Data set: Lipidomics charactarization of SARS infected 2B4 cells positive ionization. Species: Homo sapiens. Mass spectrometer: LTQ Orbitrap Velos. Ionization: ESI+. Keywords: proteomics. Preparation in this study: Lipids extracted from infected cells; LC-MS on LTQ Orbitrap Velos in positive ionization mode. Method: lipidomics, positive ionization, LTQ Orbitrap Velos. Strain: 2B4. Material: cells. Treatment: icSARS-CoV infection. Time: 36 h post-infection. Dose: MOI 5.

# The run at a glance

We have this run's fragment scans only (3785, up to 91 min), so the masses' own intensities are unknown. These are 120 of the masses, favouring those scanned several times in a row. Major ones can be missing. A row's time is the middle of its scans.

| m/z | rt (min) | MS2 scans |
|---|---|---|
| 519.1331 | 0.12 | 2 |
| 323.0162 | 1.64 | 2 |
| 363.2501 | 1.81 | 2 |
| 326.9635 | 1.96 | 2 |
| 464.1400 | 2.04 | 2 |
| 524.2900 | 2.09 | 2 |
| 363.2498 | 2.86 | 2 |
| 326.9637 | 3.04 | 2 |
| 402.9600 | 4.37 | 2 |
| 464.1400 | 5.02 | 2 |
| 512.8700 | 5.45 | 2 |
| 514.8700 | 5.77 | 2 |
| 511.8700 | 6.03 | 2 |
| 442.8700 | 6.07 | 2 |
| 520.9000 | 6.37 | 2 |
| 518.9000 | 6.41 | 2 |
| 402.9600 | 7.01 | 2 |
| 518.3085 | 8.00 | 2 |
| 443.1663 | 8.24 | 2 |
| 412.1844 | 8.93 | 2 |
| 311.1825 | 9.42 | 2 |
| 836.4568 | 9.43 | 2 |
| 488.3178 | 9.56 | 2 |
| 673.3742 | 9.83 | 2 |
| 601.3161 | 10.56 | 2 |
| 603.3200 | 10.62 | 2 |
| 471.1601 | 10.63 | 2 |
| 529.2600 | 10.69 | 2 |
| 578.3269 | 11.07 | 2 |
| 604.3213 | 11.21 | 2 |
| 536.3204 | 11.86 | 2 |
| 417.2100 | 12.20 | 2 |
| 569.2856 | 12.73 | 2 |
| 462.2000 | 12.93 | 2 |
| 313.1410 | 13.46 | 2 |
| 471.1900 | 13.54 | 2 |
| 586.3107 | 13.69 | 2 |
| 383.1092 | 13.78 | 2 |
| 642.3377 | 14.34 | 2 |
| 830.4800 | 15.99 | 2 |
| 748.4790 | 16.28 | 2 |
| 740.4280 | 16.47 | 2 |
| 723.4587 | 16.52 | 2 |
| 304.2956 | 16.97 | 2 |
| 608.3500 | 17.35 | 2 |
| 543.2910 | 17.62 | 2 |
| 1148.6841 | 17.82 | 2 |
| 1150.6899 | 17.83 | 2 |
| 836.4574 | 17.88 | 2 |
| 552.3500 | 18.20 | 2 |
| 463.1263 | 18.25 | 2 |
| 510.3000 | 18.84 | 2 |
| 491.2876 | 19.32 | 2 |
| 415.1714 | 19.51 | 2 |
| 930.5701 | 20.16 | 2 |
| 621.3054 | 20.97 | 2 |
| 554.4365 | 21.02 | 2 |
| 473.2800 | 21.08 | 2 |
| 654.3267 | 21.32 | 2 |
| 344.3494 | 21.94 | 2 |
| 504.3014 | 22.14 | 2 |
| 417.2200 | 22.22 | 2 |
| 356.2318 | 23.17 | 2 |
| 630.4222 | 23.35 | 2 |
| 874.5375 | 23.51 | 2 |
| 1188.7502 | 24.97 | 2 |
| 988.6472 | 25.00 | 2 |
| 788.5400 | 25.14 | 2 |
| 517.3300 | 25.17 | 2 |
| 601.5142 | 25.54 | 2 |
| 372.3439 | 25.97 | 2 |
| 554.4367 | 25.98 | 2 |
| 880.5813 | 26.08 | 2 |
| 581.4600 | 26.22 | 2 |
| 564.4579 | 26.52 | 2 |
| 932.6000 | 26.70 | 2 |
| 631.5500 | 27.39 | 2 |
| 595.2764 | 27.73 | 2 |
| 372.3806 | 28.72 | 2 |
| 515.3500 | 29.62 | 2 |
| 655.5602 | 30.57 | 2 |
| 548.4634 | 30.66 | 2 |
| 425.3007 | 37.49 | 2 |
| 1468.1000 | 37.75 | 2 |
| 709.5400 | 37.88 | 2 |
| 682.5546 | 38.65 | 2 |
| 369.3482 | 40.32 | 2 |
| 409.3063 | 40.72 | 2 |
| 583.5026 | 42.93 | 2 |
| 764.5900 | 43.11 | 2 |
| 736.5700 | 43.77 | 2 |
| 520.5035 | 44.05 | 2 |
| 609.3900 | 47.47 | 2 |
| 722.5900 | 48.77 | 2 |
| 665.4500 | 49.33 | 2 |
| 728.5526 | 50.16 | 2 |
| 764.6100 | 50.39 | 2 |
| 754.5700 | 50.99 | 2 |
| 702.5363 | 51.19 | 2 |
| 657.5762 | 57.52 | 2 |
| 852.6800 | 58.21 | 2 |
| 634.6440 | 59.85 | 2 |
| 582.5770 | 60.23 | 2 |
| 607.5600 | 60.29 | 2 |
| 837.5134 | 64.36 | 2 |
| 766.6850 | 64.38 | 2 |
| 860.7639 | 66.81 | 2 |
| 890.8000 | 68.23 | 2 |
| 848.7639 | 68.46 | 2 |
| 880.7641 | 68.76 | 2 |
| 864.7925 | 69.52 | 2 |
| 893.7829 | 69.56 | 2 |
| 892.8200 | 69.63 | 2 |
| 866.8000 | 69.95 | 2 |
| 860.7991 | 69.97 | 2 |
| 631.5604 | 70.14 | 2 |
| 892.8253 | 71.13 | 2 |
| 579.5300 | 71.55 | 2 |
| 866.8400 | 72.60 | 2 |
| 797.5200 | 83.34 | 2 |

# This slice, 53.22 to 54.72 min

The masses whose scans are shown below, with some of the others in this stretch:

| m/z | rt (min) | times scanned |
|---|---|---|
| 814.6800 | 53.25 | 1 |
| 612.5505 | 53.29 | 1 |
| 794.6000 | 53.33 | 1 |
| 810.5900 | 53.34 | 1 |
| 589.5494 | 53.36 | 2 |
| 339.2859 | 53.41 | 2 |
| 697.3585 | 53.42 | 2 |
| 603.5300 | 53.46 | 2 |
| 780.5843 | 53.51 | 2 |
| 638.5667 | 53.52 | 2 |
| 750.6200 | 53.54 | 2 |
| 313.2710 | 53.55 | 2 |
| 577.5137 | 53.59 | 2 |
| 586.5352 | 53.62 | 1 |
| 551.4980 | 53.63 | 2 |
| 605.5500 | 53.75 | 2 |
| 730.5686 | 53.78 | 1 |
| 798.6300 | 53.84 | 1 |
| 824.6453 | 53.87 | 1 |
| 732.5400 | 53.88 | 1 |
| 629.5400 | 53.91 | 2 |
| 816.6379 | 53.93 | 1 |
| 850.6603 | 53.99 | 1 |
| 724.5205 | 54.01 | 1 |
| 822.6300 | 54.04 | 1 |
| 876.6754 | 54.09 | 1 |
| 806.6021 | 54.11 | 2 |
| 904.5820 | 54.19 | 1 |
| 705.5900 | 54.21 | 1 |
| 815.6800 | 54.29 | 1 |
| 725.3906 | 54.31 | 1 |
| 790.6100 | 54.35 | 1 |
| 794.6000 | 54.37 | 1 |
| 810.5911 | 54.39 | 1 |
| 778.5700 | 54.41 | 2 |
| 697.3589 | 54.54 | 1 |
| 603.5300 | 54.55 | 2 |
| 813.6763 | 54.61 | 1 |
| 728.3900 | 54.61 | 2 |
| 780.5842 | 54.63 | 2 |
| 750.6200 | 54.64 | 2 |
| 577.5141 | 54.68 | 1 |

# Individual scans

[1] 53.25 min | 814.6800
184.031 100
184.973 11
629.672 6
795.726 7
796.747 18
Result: Ion formula probably C47H94N2O6P+. The selected precursor is its M+1 isotope peak. (p = 0.72)

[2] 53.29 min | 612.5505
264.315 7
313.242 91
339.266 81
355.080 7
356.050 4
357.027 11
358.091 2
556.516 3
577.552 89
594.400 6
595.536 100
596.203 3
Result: Ion formula C37H74NO5+; adduct and structure open. This scan alone may not settle the call. Much of the strong signal is not assigned to this ion.

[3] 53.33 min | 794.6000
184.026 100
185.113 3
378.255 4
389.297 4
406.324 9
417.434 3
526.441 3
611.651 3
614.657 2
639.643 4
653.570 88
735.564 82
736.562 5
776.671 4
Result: C46H85NO7P+; most likely C46H84NO7P as [M+H]+. No structure assigned. This scan alone may not settle the call. (p = 0.74)

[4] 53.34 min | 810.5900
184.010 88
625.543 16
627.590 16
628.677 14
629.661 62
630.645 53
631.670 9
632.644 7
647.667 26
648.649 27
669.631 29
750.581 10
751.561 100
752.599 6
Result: Ion formula probably C46H85NO8P+. This scan alone may not settle the call.

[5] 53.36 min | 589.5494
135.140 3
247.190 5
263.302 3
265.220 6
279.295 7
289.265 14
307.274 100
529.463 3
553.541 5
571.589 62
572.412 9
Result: Ion formula C39H73O3+; adduct and structure open. This scan alone may not settle the call. Much of the strong signal is not assigned to this ion.

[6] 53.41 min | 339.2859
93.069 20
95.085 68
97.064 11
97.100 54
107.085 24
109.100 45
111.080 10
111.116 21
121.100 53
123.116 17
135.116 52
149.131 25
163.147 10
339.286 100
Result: Fragments: 121.100 C9H13+, 97.100 C7H13+, 95.085 C7H11+. C21H39O3+; most likely C21H40O4 as [M+H-H2O]+. No structure assigned. (p = 0.84)

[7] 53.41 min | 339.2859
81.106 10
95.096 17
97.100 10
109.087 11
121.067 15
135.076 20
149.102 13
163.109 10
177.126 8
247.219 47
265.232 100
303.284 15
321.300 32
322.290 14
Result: Ion formula probably C21H39O3+. This scan alone may not settle the call. Much of the strong signal is not assigned to this ion.

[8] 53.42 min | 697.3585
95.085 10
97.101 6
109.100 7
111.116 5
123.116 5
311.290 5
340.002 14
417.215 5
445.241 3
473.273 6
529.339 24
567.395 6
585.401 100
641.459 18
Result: Low-mass fragments fit 111.116 C8H15+, 109.100 C8H13+, 97.101 C7H13+, 95.085 C7H11+.

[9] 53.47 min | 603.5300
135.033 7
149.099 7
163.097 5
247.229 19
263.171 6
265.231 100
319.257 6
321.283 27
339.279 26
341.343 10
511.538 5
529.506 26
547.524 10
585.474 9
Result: Ion formula probably C39H71O4+. This scan alone may not settle the call. Much of the strong signal is not assigned to this ion.

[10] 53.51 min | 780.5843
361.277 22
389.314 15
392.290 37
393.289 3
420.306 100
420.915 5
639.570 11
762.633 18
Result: Ion formula probably C45H83NO7P+.

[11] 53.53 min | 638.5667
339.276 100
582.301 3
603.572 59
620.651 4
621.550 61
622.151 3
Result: Ion formula probably C39H76NO5+. This scan alone may not settle the call.

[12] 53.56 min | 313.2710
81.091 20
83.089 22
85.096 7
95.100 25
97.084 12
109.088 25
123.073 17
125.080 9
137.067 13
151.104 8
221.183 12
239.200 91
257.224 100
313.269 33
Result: Ion formula C19H37O3+; adduct and structure open.

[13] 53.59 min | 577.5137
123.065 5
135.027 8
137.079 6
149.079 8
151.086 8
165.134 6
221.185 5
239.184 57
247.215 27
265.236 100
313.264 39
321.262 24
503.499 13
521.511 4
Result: Ion formula C37H69O4+; adduct and structure open. This scan alone may not settle the call.

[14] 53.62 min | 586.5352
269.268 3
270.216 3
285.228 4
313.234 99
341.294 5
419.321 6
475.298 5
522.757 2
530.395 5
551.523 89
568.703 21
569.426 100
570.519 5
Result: Ion formula probably C35H72NO5+. This scan alone may not settle the call. Much of the strong signal is not assigned to this ion.

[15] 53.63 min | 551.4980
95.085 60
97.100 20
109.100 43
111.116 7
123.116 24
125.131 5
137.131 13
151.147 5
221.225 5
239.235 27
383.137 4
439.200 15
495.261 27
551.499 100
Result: Peaks explained: 239.235 C16H31O+, 123.116 C9H15+, 109.100 C8H13+, 95.085 C7H11+. Ion formula C35H67O4+; adduct and structure open. (p = 1.00) Likely class: Glycerolipids.

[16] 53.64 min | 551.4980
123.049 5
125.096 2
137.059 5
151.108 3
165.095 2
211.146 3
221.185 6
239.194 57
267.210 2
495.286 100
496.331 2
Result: Ion formula C35H67O4+; adduct and structure open. This scan alone may not settle the call.

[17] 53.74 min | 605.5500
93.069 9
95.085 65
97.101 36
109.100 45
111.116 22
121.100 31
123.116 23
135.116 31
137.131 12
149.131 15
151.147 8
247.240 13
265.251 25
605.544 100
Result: Low-mass fragments fit 135.116 C10H15+, 121.100 C9H13+, 109.100 C8H13+, 97.101 C7H13+, 95.085 C7H11+.

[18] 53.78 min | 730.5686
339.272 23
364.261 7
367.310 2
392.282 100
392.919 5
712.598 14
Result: Ion formula C41H81NO7P+; adduct and structure open.

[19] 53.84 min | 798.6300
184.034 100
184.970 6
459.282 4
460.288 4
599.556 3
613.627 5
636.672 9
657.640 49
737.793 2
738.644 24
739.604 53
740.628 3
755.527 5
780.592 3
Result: Ion formula probably C46H89NO7P+. This scan alone may not settle the call.

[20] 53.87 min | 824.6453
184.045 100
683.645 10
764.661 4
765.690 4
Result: Ion formula probably C48H91NO7P+. This scan alone may not settle the call.

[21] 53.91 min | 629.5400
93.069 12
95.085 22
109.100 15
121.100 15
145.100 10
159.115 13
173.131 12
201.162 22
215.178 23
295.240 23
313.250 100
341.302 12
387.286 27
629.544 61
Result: Low-mass fragments fit 159.115 C12H15+, 121.100 C9H13+, 109.100 C8H13+, 95.085 C7H11+, 93.069 C7H9+. Candidate ion formulas, none certain: C36H73N2O6+, score 0.66.

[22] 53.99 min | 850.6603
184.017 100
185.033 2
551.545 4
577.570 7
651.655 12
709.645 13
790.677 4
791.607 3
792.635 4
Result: Losses from the precursor: C2H8NO4P to 709.645. Ion formula probably C50H93NO7P+. This scan alone may not settle the call.

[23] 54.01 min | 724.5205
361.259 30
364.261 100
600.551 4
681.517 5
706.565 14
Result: Ion formula probably C41H75NO7P+. (p = 0.86) Likely class: Glycerophospholipids.

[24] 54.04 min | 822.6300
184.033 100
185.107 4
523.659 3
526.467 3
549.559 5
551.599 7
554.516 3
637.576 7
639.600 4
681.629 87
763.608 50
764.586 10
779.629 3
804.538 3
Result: Ion formula C48H89NO7P+; adduct and structure open. This scan alone may not settle the call.

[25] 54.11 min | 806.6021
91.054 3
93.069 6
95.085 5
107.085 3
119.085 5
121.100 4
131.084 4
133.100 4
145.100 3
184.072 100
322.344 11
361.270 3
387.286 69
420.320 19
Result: Ion formula probably C47H85NO7P+. (p = 0.69)

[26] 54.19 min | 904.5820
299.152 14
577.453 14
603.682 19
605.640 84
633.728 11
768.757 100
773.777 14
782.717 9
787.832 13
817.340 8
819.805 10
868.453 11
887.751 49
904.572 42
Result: Ion formula probably C47H87NO13P+. Much of the strong signal is not assigned to this ion.

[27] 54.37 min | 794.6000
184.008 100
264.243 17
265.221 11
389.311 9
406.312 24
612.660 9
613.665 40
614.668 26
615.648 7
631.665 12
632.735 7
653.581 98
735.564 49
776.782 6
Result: Losses from the precursor: C2H8NO4P to 653.581. Ion formula probably C46H85NO7P+. This scan alone may not settle the call.

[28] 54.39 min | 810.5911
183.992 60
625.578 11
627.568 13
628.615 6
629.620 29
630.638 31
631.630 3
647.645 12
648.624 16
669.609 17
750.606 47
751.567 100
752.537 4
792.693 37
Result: Ion formula probably C46H85NO8P+. This scan alone may not settle the call.

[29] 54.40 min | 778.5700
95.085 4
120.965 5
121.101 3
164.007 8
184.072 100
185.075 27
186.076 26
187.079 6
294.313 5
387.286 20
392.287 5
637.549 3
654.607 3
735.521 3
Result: Ion formula probably C45H81NO7P+. This scan alone may not settle the call. (p = 0.81)

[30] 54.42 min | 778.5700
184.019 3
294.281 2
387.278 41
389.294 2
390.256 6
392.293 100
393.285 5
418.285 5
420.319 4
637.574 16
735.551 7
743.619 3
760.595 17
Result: Ion formula probably C45H81NO7P+.

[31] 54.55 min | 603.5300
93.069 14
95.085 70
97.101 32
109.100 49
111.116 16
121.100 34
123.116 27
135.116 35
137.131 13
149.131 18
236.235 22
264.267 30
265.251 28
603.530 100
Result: Fragments: 265.251 C18H33O+, 135.116 C10H15+, 121.100 C9H13+, 109.100 C8H13+, 97.101 C7H13+, 95.085 C7H11+. C39H71O4+; most likely C39H72O5 as [M+H-H2O]+. No structure assigned. (p = 0.87) Likely class: Glycerolipids.

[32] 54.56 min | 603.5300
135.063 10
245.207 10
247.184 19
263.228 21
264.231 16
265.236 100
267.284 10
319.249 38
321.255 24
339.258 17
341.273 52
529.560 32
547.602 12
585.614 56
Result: Ion formula probably C39H71O4+. Much of the strong signal is not assigned to this ion.

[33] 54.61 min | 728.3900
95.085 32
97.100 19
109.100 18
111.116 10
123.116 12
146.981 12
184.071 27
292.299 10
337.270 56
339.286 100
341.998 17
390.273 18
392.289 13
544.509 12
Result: Low-mass fragments fit 123.116 C9H15+, 111.116 C8H15+, 109.100 C8H13+, 97.100 C7H13+, 95.085 C7H11+.

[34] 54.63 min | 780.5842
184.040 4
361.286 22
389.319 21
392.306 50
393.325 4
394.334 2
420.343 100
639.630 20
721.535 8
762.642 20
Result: Ion formula probably C45H83NO7P+. This scan alone may not settle the call. (p = 0.69)

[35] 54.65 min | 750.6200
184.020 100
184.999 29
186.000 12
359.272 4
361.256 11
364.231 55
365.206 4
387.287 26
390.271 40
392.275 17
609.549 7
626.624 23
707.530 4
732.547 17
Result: Ion formula probably C45H84NO7+. This scan alone may not settle the call. Much of the strong signal is not assigned to this ion.

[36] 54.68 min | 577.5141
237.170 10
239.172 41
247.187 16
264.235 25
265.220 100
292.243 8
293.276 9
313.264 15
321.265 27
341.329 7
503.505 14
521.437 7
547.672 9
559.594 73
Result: Ion formula C37H69O4+; adduct and structure open. This scan alone may not settle the call. Much of the strong signal is not assigned to this ion.

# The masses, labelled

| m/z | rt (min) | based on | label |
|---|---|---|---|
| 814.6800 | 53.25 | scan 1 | perhaps an isotope peak of C47H94N2O6P+ |
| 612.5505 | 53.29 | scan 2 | probably C37H74NO5+ (the spectrum may be mixed) |
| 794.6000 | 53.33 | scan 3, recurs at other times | probably C46H84NO7P [M+H]+ (perhaps background, or a peak's tail) |
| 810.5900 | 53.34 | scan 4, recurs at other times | tentatively C46H85NO8P+ (perhaps background, or a peak's tail) |
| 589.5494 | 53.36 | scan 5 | probably C39H73O3+ (the spectrum may be mixed) |
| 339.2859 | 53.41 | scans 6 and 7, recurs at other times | probably C21H40O4 [M+H-H2O]+ (perhaps background, or a peak's tail) |
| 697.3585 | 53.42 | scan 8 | unknown |
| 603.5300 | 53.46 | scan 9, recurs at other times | tentatively C39H71O4+ (the spectrum may be mixed) (perhaps background, or a peak's tail) |
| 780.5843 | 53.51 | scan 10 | tentatively C45H83NO7P+ |
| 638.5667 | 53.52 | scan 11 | tentatively C39H76NO5+ |
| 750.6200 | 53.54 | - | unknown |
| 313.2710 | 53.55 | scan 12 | probably C19H37O3+ |
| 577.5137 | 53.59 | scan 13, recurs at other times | probably C37H69O4+ (perhaps background, or a peak's tail) |
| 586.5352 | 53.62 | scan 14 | tentatively C35H72NO5+ (the spectrum may be mixed) |
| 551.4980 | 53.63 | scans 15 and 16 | C35H67O4+ |
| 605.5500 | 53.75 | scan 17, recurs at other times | unknown (perhaps background, or a peak's tail) |
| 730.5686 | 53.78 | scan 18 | probably C41H81NO7P+ |
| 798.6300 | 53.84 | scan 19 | tentatively C46H89NO7P+ |
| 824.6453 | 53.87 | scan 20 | tentatively C48H91NO7P+ |
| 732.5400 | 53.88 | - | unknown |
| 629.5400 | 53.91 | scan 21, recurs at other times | unknown (perhaps background, or a peak's tail) |
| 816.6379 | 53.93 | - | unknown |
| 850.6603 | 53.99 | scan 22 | tentatively C50H93NO7P+ |
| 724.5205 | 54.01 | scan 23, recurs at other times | tentatively C41H75NO7P+ (perhaps background, or a peak's tail) |
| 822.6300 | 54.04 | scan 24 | probably C48H89NO7P+ |
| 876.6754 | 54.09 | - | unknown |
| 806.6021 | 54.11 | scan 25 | tentatively C47H85NO7P+ |
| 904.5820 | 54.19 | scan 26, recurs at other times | tentatively C47H87NO13P+ (the spectrum may be mixed) (perhaps background, or a peak's tail) |
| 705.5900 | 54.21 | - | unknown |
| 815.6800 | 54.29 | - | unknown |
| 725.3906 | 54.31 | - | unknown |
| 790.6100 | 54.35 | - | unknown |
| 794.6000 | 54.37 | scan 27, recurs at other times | tentatively C46H85NO7P+ (perhaps background, or a peak's tail) |
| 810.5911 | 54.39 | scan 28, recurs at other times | tentatively C46H85NO8P+ (perhaps background, or a peak's tail) |
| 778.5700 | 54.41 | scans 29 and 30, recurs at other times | tentatively C45H81NO7P+ (perhaps background, or a peak's tail) |
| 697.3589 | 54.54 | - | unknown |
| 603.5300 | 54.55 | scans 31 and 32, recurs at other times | probably C39H72O5 [M+H-H2O]+ (perhaps background, or a peak's tail) |
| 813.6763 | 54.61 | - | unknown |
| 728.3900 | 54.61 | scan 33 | unknown |
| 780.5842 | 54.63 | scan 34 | tentatively C45H83NO7P+ |
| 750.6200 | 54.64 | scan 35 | tentatively C45H84NO7+ (the spectrum may be mixed) |
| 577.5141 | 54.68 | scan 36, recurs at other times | probably C37H69O4+ (the spectrum may be mixed) (perhaps background, or a peak's tail) |